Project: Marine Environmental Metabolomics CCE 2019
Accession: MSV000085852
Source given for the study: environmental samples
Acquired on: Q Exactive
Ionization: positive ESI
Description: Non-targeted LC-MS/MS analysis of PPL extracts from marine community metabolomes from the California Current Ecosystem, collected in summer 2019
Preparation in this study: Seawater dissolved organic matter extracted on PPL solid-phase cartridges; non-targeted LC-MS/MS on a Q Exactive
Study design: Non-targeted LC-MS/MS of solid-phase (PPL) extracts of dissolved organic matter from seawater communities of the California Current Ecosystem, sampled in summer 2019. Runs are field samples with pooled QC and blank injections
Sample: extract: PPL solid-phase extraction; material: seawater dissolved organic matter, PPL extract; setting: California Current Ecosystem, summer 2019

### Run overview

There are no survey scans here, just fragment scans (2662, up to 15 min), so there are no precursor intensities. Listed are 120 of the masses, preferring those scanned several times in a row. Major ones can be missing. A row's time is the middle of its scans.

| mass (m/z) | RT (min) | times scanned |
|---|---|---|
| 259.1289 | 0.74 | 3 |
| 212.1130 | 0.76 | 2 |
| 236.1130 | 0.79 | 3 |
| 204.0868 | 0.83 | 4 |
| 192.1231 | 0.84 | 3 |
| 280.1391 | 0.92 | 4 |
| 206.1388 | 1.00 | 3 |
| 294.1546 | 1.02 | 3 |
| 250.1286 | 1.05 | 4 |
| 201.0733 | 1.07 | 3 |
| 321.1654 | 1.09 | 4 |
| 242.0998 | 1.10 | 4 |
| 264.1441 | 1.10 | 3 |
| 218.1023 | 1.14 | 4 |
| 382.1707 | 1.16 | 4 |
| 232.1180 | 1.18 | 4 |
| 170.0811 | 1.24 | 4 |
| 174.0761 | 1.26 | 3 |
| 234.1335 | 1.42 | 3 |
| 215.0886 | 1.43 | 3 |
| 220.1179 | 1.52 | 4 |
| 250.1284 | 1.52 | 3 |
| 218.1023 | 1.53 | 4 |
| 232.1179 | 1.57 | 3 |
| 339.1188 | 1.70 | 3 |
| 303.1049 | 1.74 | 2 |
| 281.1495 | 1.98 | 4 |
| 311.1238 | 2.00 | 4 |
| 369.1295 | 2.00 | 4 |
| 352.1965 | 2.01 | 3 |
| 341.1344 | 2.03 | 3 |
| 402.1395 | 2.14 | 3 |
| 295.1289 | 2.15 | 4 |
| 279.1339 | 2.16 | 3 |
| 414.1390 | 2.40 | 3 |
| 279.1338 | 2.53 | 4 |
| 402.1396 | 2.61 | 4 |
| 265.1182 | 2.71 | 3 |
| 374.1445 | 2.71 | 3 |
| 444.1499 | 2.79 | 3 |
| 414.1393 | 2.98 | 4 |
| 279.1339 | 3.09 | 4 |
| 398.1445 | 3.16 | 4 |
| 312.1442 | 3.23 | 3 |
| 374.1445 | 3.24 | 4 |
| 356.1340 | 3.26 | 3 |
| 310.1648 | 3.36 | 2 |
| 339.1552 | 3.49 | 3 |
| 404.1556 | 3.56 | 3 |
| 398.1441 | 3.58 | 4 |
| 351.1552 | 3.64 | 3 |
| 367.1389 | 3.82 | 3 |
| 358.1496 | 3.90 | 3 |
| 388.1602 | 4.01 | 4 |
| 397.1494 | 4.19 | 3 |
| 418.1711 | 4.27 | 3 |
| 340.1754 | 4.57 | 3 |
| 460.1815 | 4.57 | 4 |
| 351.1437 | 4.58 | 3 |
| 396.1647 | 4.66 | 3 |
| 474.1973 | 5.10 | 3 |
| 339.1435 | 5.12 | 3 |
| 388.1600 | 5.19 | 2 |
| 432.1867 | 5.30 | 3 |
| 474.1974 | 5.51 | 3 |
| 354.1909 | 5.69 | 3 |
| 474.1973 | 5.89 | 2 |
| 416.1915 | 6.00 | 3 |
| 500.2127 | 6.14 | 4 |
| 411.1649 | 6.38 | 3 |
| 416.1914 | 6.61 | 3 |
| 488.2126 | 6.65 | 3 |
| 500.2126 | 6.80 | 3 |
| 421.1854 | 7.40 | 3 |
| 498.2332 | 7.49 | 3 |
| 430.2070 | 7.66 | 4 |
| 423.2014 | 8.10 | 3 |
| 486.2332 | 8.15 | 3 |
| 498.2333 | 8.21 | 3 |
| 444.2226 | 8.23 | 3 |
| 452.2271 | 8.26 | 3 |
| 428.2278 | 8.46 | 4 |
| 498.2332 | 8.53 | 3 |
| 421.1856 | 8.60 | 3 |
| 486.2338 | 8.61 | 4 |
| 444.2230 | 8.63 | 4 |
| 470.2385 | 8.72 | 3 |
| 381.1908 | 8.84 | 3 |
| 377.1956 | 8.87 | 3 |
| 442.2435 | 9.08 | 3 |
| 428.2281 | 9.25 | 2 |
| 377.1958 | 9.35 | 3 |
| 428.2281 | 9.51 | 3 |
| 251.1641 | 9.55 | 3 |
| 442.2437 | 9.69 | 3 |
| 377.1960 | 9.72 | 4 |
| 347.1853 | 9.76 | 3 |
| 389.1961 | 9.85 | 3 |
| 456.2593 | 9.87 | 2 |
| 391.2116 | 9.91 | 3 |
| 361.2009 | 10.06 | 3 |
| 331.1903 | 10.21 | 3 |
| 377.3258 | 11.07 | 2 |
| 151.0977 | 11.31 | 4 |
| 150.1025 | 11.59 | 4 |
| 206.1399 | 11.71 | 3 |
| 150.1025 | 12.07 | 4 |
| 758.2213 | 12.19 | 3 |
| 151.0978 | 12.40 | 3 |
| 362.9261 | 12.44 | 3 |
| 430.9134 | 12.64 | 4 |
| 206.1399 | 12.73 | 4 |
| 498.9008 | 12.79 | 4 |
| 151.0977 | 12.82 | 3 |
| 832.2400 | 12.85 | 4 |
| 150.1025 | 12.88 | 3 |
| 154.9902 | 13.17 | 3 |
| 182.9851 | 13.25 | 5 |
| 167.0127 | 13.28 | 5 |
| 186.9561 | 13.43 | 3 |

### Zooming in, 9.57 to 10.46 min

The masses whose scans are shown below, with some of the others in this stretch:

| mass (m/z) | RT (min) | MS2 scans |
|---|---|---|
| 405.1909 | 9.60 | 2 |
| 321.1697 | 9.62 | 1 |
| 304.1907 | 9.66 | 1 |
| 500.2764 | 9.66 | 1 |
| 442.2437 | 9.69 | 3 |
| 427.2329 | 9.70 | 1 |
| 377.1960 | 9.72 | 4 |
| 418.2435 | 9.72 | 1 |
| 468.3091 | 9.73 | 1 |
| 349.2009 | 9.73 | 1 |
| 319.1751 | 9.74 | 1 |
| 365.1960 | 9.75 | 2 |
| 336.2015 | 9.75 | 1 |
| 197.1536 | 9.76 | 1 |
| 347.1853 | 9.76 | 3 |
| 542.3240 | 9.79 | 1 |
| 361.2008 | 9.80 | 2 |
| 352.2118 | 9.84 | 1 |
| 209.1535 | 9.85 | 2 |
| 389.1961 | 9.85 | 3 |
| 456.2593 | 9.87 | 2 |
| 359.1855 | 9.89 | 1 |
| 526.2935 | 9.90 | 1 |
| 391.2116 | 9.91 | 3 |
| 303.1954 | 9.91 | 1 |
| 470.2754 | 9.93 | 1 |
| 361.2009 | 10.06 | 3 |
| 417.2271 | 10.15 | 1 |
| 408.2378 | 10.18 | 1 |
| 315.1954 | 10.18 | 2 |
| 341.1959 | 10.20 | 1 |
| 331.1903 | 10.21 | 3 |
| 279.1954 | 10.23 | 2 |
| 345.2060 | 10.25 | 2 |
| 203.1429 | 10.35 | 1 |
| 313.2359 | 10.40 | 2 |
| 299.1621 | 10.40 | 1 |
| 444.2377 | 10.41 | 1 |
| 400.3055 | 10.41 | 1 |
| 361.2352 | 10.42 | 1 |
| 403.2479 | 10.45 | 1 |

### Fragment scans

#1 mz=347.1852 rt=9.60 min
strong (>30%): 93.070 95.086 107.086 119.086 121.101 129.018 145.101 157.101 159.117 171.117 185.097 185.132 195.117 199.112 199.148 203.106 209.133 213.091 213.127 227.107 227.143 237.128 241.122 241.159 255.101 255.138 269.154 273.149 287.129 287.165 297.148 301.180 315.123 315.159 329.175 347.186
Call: The ion is C20H27O5+.
Peak assignments: m/z 93.070 C7H9+; m/z 95.086 C7H11+; m/z 107.086 C8H11+; m/z 119.086 C9H11+; m/z 121.101 C9H13+; m/z 129.018 C5H5O4+; m/z 145.101 C11H13+; m/z 157.101 C12H13+ (C8H14O5 lost); m/z 159.117 C12H15+ (C8H12O5 lost); m/z 171.117 C13H15+ (C7H12O5 lost); m/z 185.097 C13H13O+ (C7H14O4 lost); m/z 185.132 C14H17+ (C6H10O5 lost); m/z 195.117 C15H15+ (C5H12O5 lost); m/z 199.112 C14H15O+ (C6H12O4 lost); m/z 199.148 C15H19+ (C5H8O5 lost); m/z 209.133 C16H17+ (C4H10O5 lost); m/z 213.091 C14H13O2+ (C6H14O3 lost); m/z 213.127 C15H17O+ (C5H10O4 lost); m/z 227.107 C15H15O2+ (C5H12O3 lost); m/z 227.143 C16H19O+ (C4H8O4 lost); m/z 237.128 C17H17O+; m/z 241.122 C16H17O2+ (C4H10O3 lost); m/z 241.159 C17H21O+ (C3H6O4 lost); m/z 255.138 C17H19O2+ (C3H8O3 lost); m/z 269.154 C18H21O2+ (C2H6O3 lost); m/z 273.149 C17H21O3+ (C3H6O2 lost); m/z 287.129 C17H19O4+ (C3H8O lost); m/z 287.165 C18H23O3+ (C2H4O2 lost); m/z 297.148 C19H21O3+; m/z 301.180 C19H25O3+ (CH2O2 lost); m/z 315.159 C19H23O4+ (CH4O lost); m/z 329.175 C20H25O4+ (H2O lost); m/z 347.186 C20H27O5+ precursor

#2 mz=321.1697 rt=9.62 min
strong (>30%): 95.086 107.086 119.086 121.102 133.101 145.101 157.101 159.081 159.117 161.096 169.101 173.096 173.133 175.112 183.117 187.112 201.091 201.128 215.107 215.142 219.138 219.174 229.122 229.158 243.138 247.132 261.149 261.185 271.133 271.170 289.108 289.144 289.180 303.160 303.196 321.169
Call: The ion is C18H25O5+.
Peak assignments: m/z 95.086 C7H11+; m/z 107.086 C8H11+; m/z 119.086 C9H11+; m/z 121.102 C9H13+; m/z 133.101 C10H13+ (C8H12O5 lost); m/z 145.101 C11H13+ (C7H12O5 lost); m/z 157.101 C12H13+ (C6H12O5 lost); m/z 159.081 C11H11O+ (C7H14O4 lost); m/z 159.117 C12H15+ (C6H10O5 lost); m/z 161.096 C11H13O+ (C7H12O4 lost); m/z 169.101 C13H13+ (C5H12O5 lost); m/z 173.096 C12H13O+ (C6H12O4 lost); m/z 173.133 C13H17+ (C5H8O5 lost); m/z 175.112 C12H15O+ (C6H10O4 lost); m/z 183.117 C14H15+ (C4H10O5 lost); m/z 187.112 C13H15O+ (C5H10O4 lost); m/z 201.091 C13H13O2+ (C5H12O3 lost); m/z 201.128 C14H17O+ (C4H8O4 lost); m/z 215.107 C14H15O2+ (C4H10O3 lost); m/z 219.138 C14H19O2+ (C4H6O3 lost); m/z 229.122 C15H17O2+ (C3H8O3 lost); m/z 243.138 C16H19O2+ (C2H6O3 lost); m/z 261.149 C16H21O3+ (C2H4O2 lost); m/z 271.133 C17H19O3+; m/z 289.144 C17H21O4+ (CH4O lost); m/z 303.160 C18H23O4+ (H2O lost); m/z 321.169 C18H25O5+ precursor

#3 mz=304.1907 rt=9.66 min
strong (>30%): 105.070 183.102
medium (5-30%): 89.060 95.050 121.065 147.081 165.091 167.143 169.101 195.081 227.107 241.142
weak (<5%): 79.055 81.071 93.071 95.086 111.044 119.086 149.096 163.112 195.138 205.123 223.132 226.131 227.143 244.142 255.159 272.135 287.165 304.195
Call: The ion is C18H26NO3+.
Peak assignments: m/z 95.050 C6H7O+; m/z 105.070 C8H9+ (C10H17NO3 lost); m/z 121.065 C8H9O+ (C10H17NO2 lost); m/z 147.081 C10H11O+ (C8H15NO2 lost); m/z 165.091 C10H13O2+ (C8H13NO lost); m/z 167.143 C11H19O+ (C7H7NO2 lost); m/z 169.101 C13H13+ (C5H13NO3 lost); m/z 183.102 C10H15O3+ (C8H11N lost); m/z 227.107 C15H15O2+

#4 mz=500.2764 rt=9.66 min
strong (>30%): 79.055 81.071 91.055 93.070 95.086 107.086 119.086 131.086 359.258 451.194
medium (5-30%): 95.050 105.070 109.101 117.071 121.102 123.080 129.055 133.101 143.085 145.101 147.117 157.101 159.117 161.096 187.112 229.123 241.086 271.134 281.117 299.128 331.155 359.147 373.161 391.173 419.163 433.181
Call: LPE 20:5, C25H42NO7P, [M+H]+; lysophosphatidylethanolamine by its class-specific fragments. Double-bond position and branching are not determined.
Peak assignments: m/z 79.055 C6H7+; m/z 81.071 C6H9+; m/z 91.055 C7H7+; m/z 93.070 C7H9+; m/z 95.050 C6H7O+; m/z 95.086 C7H11+; m/z 105.070 C8H9+; m/z 107.086 C8H11+; m/z 109.101 C8H13+; m/z 117.071 C9H9+; m/z 119.086 C9H11+; m/z 121.102 C9H13+; m/z 123.080 C8H11O+; m/z 129.055 C6H9O3+; m/z 131.086 C10H11+; m/z 133.101 C10H13+; m/z 143.085 C11H11+; m/z 145.101 C11H13+; m/z 147.117 C11H15+; m/z 157.101 C12H13+; m/z 159.117 C12H15+; m/z 161.096 C11H13O+; m/z 187.112 C13H15O+; m/z 229.123 C15H17O2+; m/z 241.086 C15H13O3+; m/z 271.134 C17H19O3+; m/z 281.117 C14H20NO3P+•; m/z 299.128 C14H22NO4P+•; m/z 331.155 C15H26NO5P+•; m/z 359.258 C23H35O3+ (C2H8NO4P lost)

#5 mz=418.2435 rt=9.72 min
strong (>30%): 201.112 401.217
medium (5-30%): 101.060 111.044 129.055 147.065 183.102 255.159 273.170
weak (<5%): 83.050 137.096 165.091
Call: The ion is C20H36NO8+. Likely class: Carboxylic acids and derivatives.
Peak assignments: m/z 83.050 C5H7O+; m/z 101.060 C5H9O2+; m/z 111.044 C6H7O2+; m/z 129.055 C6H9O3+; m/z 147.065 C6H11O4+; m/z 183.102 C10H15O3+; m/z 201.112 C10H17O4+; m/z 255.159 C14H23O4+ (C6H13NO4 lost); m/z 273.170 C14H25O5+ (C6H11NO3 lost); m/z 401.217 C20H33O8+ (NH3 lost)

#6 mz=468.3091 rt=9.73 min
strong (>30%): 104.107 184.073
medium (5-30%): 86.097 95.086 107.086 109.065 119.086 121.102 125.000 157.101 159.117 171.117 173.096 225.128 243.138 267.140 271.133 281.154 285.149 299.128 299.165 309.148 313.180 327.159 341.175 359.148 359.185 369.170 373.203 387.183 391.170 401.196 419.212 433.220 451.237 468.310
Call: Lipid: LPC 14:0 (C22H46NO7P, [M+H]+).
Peak assignments: m/z 86.097 C5H12N+; m/z 95.086 C7H11+; m/z 104.107 C5H14NO+; m/z 107.086 C8H11+; m/z 109.065 C7H9O+; m/z 119.086 C9H11+; m/z 121.102 C9H13+; m/z 125.000 C2H6O4P+; m/z 157.101 C12H13+; m/z 159.117 C12H15+; m/z 171.117 C13H15+; m/z 173.096 C12H13O+; m/z 184.073 C5H15NO4P+; m/z 225.128 C16H17O+; m/z 243.138 C16H19O2+; m/z 468.310 C22H47NO7P+ precursor

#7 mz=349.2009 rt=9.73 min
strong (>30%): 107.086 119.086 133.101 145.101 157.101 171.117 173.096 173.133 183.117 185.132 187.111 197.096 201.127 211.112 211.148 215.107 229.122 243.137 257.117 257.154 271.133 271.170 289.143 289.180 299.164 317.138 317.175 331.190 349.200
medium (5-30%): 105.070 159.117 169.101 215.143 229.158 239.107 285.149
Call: The ion is C20H29O5+.
Peak assignments: m/z 105.070 C8H9+; m/z 107.086 C8H11+; m/z 119.086 C9H11+; m/z 133.101 C10H13+; m/z 145.101 C11H13+; m/z 157.101 C12H13+ (C8H16O5 lost); m/z 159.117 C12H15+ (C8H14O5 lost); m/z 169.101 C13H13+ (C7H16O5 lost); m/z 171.117 C13H15+ (C7H14O5 lost); m/z 173.096 C12H13O+ (C8H16O4 lost); m/z 173.133 C13H17+ (C7H12O5 lost); m/z 183.117 C14H15+ (C6H14O5 lost); m/z 185.132 C14H17+ (C6H12O5 lost); m/z 187.111 C13H15O+ (C7H14O4 lost); m/z 201.127 C14H17O+ (C6H12O4 lost); m/z 211.148 C16H19+ (C4H10O5 lost); m/z 215.107 C14H15O2+ (C6H14O3 lost); m/z 215.143 C15H19O+ (C5H10O4 lost); m/z 229.122 C15H17O2+ (C5H12O3 lost); m/z 257.154 C17H21O2+ (C3H8O3 lost); m/z 271.133 C17H19O3+; m/z 271.170 C18H23O2+ (C2H6O3 lost); m/z 285.149 C18H21O3+; m/z 289.143 C17H21O4+ (C3H8O lost); m/z 289.180 C18H25O3+ (C2H4O2 lost); m/z 299.164 C19H23O3+; m/z 317.175 C19H25O4+ (CH4O lost); m/z 331.190 C20H27O4+ (H2O lost); m/z 349.200 C20H29O5+ precursor

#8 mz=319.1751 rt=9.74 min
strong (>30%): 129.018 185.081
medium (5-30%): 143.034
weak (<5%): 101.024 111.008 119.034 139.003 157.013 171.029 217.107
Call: Ion C15H27O7+, likely [M+H]+ of C15H26O7; structure open. Likely class: Carboxylic acids and derivatives.
Peak assignments: m/z 101.024 C4H5O3+; m/z 111.008 C5H3O3+; m/z 119.034 C4H7O4+; m/z 129.018 C5H5O4+ (C10H22O3 lost); m/z 143.034 C6H7O4+ (C9H20O3 lost); m/z 185.081 C9H13O4+ (C6H14O3 lost)
Candidates for C15H26O7 [M+H]+, with the chance of each: CCCCOC(=O)CC(O)(CC(=O)OCCCC)C(=O)OC (in silico) 0.12; CCCCOC(=O)CC(O)(CC(=O)OC)C(=O)OCCCC (in silico) 0.07; CCCCOC(CC(=O)OC)(CC(=O)OCCC)C(=O)OC 0.03; not listed 0.78

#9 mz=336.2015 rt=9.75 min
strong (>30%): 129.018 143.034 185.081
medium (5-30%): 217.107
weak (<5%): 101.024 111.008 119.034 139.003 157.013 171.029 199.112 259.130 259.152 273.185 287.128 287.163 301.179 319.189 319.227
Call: Appears at about the same time as scan 8, and the two masses fit one molecule, C15H26O7, as [M+H]+ there and [M+NH4]+ here. That would make the ion C15H30NO7+.
Peak assignments: m/z 111.008 C5H3O3+; m/z 129.018 C5H5O4+; m/z 143.034 C6H7O4+; m/z 157.013 C6H5O5+; m/z 217.107 C10H17O5+ (C5H13NO2 lost)
Candidates for C15H26O7 [M+NH4]+, with the chance of each: CCCCOC(=O)CC(O)(CC(=O)OCCCC)C(=O)OC (in silico) 0.08; CCCCOC(=O)CC(O)(CC(=O)OC)C(=O)OCCCC (in silico) 0.04; not listed 0.88

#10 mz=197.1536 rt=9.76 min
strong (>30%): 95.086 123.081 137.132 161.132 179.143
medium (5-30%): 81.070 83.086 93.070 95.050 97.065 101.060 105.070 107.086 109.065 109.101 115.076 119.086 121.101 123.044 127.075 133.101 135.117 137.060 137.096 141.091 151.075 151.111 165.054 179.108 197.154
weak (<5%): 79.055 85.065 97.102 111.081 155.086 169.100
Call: The ion is C12H21O2+.
Peak assignments: m/z 79.055 C6H7+ (C6H14O2 lost); m/z 81.070 C6H9+ (C6H12O2 lost); m/z 83.086 C6H11+ (C6H10O2 lost); m/z 85.065 C5H9O+ (C7H12O lost); m/z 93.070 C7H9+ (C5H12O2 lost); m/z 95.050 C6H7O+ (C6H14O lost); m/z 95.086 C7H11+ (C5H10O2 lost); m/z 97.065 C6H9O+ (C6H12O lost); m/z 101.060 C5H9O2+ (C7H12 lost); m/z 105.070 C8H9+; m/z 107.086 C8H11+ (C4H10O2 lost); m/z 109.065 C7H9O+ (C5H12O lost); m/z 109.101 C8H13+ (C4H8O2 lost); m/z 115.076 C6H11O2+ (C6H10 lost); m/z 119.086 C9H11+; m/z 121.101 C9H13+ (C3H8O2 lost); m/z 123.081 C8H11O+ (C4H10O lost); m/z 127.075 C7H11O2+ (C5H10 lost); m/z 133.101 C10H13+; m/z 135.117 C10H15+ (C2H6O2 lost); m/z 137.096 C9H13O+ (C3H8O lost); m/z 137.132 C10H17+ (C2H4O2 lost); m/z 141.091 C8H13O2+ (C4H8 lost); m/z 151.111 C10H15O+ (C2H6O lost); m/z 161.132 C12H17+ (2 H2O lost); m/z 179.143 C12H19O+ (H2O lost); m/z 197.154 C12H21O2+ precursor

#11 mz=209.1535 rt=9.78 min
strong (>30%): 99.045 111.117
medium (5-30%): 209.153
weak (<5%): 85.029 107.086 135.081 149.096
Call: The ion is C13H21O2+.
Peak assignments: m/z 99.045 C5H7O2+ (C8H14 lost); m/z 111.117 C8H15+ (C5H6O2 lost); m/z 209.153 C13H21O2+ precursor

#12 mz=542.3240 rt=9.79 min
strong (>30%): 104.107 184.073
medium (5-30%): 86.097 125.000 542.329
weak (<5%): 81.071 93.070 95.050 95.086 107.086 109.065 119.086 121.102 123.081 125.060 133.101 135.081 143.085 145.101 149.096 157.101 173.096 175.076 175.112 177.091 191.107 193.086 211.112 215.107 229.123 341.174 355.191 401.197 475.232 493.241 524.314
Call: Fragments are those of a lysophosphatidylcholine. Mass fits LPC 20:5, C28H48NO7P, as [M+H]+.
Peak assignments: m/z 86.097 C5H12N+; m/z 93.070 C7H9+; m/z 95.050 C6H7O+; m/z 104.107 C5H14NO+; m/z 107.086 C8H11+; m/z 121.102 C9H13+; m/z 125.000 C2H6O4P+; m/z 149.096 C10H13O+; m/z 184.073 C5H15NO4P+; m/z 524.314 C28H47NO6P+ (H2O lost); m/z 542.329 C28H49NO7P+ precursor

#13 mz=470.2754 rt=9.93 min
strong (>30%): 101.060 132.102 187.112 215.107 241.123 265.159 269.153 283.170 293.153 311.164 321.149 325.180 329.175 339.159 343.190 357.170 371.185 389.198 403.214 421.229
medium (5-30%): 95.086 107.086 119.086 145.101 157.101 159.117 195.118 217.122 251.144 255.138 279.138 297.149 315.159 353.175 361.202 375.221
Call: The ion is C24H40NO8+.
Peak assignments: m/z 95.086 C7H11+; m/z 101.060 C5H9O2+; m/z 107.086 C8H11+; m/z 119.086 C9H11+; m/z 145.101 C11H13+; m/z 157.101 C12H13+; m/z 159.117 C12H15+; m/z 187.112 C13H15O+; m/z 195.118 C15H15+; m/z 215.107 C14H15O2+; m/z 217.122 C14H17O2+; m/z 241.123 C16H17O2+; m/z 251.144 C18H19O+; m/z 255.138 C17H19O2+; m/z 325.180 C21H25O3+; m/z 339.159 C21H23O4+; m/z 343.190 C21H27O4+; m/z 353.175 C22H25O4+; m/z 357.170 C21H25O5+; m/z 361.202 C21H29O5+; m/z 371.185 C22H27O5+; m/z 389.198 C22H29O6+; m/z 403.214 C23H31O6+

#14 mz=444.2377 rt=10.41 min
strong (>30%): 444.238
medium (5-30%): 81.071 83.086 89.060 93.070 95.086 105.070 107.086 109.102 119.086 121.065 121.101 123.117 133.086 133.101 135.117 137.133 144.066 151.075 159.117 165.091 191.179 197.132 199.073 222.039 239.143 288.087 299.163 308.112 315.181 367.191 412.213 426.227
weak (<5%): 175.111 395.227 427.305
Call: Tentative composition C25H34NO6+.
Peak assignments: m/z 81.071 C6H9+; m/z 83.086 C6H11+; m/z 93.070 C7H9+; m/z 95.086 C7H11+; m/z 105.070 C8H9+; m/z 107.086 C8H11+; m/z 109.102 C8H13+; m/z 119.086 C9H11+; m/z 121.065 C8H9O+; m/z 121.101 C9H13+; m/z 123.117 C9H15+; m/z 133.101 C10H13+; m/z 135.117 C10H15+; m/z 137.133 C10H17+; m/z 144.066 C6H10NO3+; m/z 151.075 C9H11O2+; m/z 159.117 C12H15+; m/z 165.091 C10H13O2+; m/z 175.111 C12H15O+; m/z 191.179 C14H23+; m/z 197.132 C15H17+; m/z 222.039 C10H8NO5+; m/z 239.143 C17H19O+; m/z 288.087 C15H14NO5+ (C10H20O lost); m/z 315.181 C16H27O6+ (C9H7N lost); m/z 367.191 C23H27O4+ (C2H7NO2 lost); m/z 412.213 C24H30NO5+ (CH4O lost); m/z 444.238 C25H34NO6+ precursor

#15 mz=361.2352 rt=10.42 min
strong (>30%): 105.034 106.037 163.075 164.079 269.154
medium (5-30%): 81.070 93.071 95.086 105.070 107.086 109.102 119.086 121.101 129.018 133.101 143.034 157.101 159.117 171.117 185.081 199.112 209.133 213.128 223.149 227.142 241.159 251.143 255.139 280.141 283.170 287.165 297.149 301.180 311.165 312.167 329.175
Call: The ion is C20H34NaO4+. Another ion of the same compound would help confirm this.
Peak assignments: m/z 81.070 C6H9+; m/z 93.071 C7H9+; m/z 95.086 C7H11+; m/z 105.034 C7H5O+; m/z 105.070 C8H9+; m/z 107.086 C8H11+; m/z 109.102 C8H13+; m/z 119.086 C9H11+; m/z 121.101 C9H13+; m/z 129.018 C5H5O4+; m/z 133.101 C10H13+; m/z 143.034 C6H7O4+; m/z 157.101 C12H13+; m/z 159.117 C12H15+; m/z 163.075 C10H11O2+; m/z 171.117 C13H15+; m/z 185.081 C9H13O4+ (C11H21Na lost); m/z 223.149 C17H19+; m/z 241.159 C17H21O+

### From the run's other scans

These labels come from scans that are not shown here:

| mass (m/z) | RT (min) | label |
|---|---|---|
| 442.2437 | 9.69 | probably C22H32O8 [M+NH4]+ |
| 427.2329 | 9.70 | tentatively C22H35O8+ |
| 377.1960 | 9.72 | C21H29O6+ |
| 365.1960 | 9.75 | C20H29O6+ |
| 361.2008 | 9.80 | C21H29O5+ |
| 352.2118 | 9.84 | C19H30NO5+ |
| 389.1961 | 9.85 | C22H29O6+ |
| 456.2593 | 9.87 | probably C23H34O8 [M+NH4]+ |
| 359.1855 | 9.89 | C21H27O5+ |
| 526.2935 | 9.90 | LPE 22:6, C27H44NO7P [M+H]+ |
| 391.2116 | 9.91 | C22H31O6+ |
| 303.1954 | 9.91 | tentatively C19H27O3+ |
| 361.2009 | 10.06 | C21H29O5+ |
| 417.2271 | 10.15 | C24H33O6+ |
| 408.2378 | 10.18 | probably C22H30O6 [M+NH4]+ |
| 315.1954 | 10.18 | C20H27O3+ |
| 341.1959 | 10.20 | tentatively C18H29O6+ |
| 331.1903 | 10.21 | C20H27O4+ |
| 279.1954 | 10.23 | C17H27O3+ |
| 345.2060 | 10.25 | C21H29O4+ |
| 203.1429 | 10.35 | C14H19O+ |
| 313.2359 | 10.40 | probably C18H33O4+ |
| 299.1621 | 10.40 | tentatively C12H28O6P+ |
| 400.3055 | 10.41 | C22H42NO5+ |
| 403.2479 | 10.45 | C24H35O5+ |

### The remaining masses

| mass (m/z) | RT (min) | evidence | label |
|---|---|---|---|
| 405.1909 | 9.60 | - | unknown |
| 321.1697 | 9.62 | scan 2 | C18H25O5+ |
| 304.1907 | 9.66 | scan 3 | C18H26NO3+ |
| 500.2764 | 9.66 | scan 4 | LPE 20:5, C25H42NO7P [M+H]+ |
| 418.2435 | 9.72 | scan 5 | C20H36NO8+ |
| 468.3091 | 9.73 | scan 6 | LPC 14:0, C22H46NO7P [M+H]+ |
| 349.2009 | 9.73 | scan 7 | C20H29O5+ |
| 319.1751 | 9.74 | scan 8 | probably C15H26O7 [M+H]+ |
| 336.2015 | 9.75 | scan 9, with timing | probably [M+NH4]+ of the molecule that gives 319.1751 (C15H26O7) |
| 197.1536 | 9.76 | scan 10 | C12H21O2+ |
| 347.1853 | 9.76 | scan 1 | C20H27O5+ |
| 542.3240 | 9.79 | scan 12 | LPC 20:5, C28H48NO7P [M+H]+ |
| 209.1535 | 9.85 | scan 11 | C13H21O2+ |
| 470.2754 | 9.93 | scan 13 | C24H40NO8+ |
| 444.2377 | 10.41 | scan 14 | tentatively C25H34NO6+ |
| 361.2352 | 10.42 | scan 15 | probably C20H34NaO4+ |

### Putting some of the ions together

- At 9.74 min, 2 masses probably come from one molecule, C15H26O7: 319.1751 [M+H]+ and 336.2015 [M+NH4]+.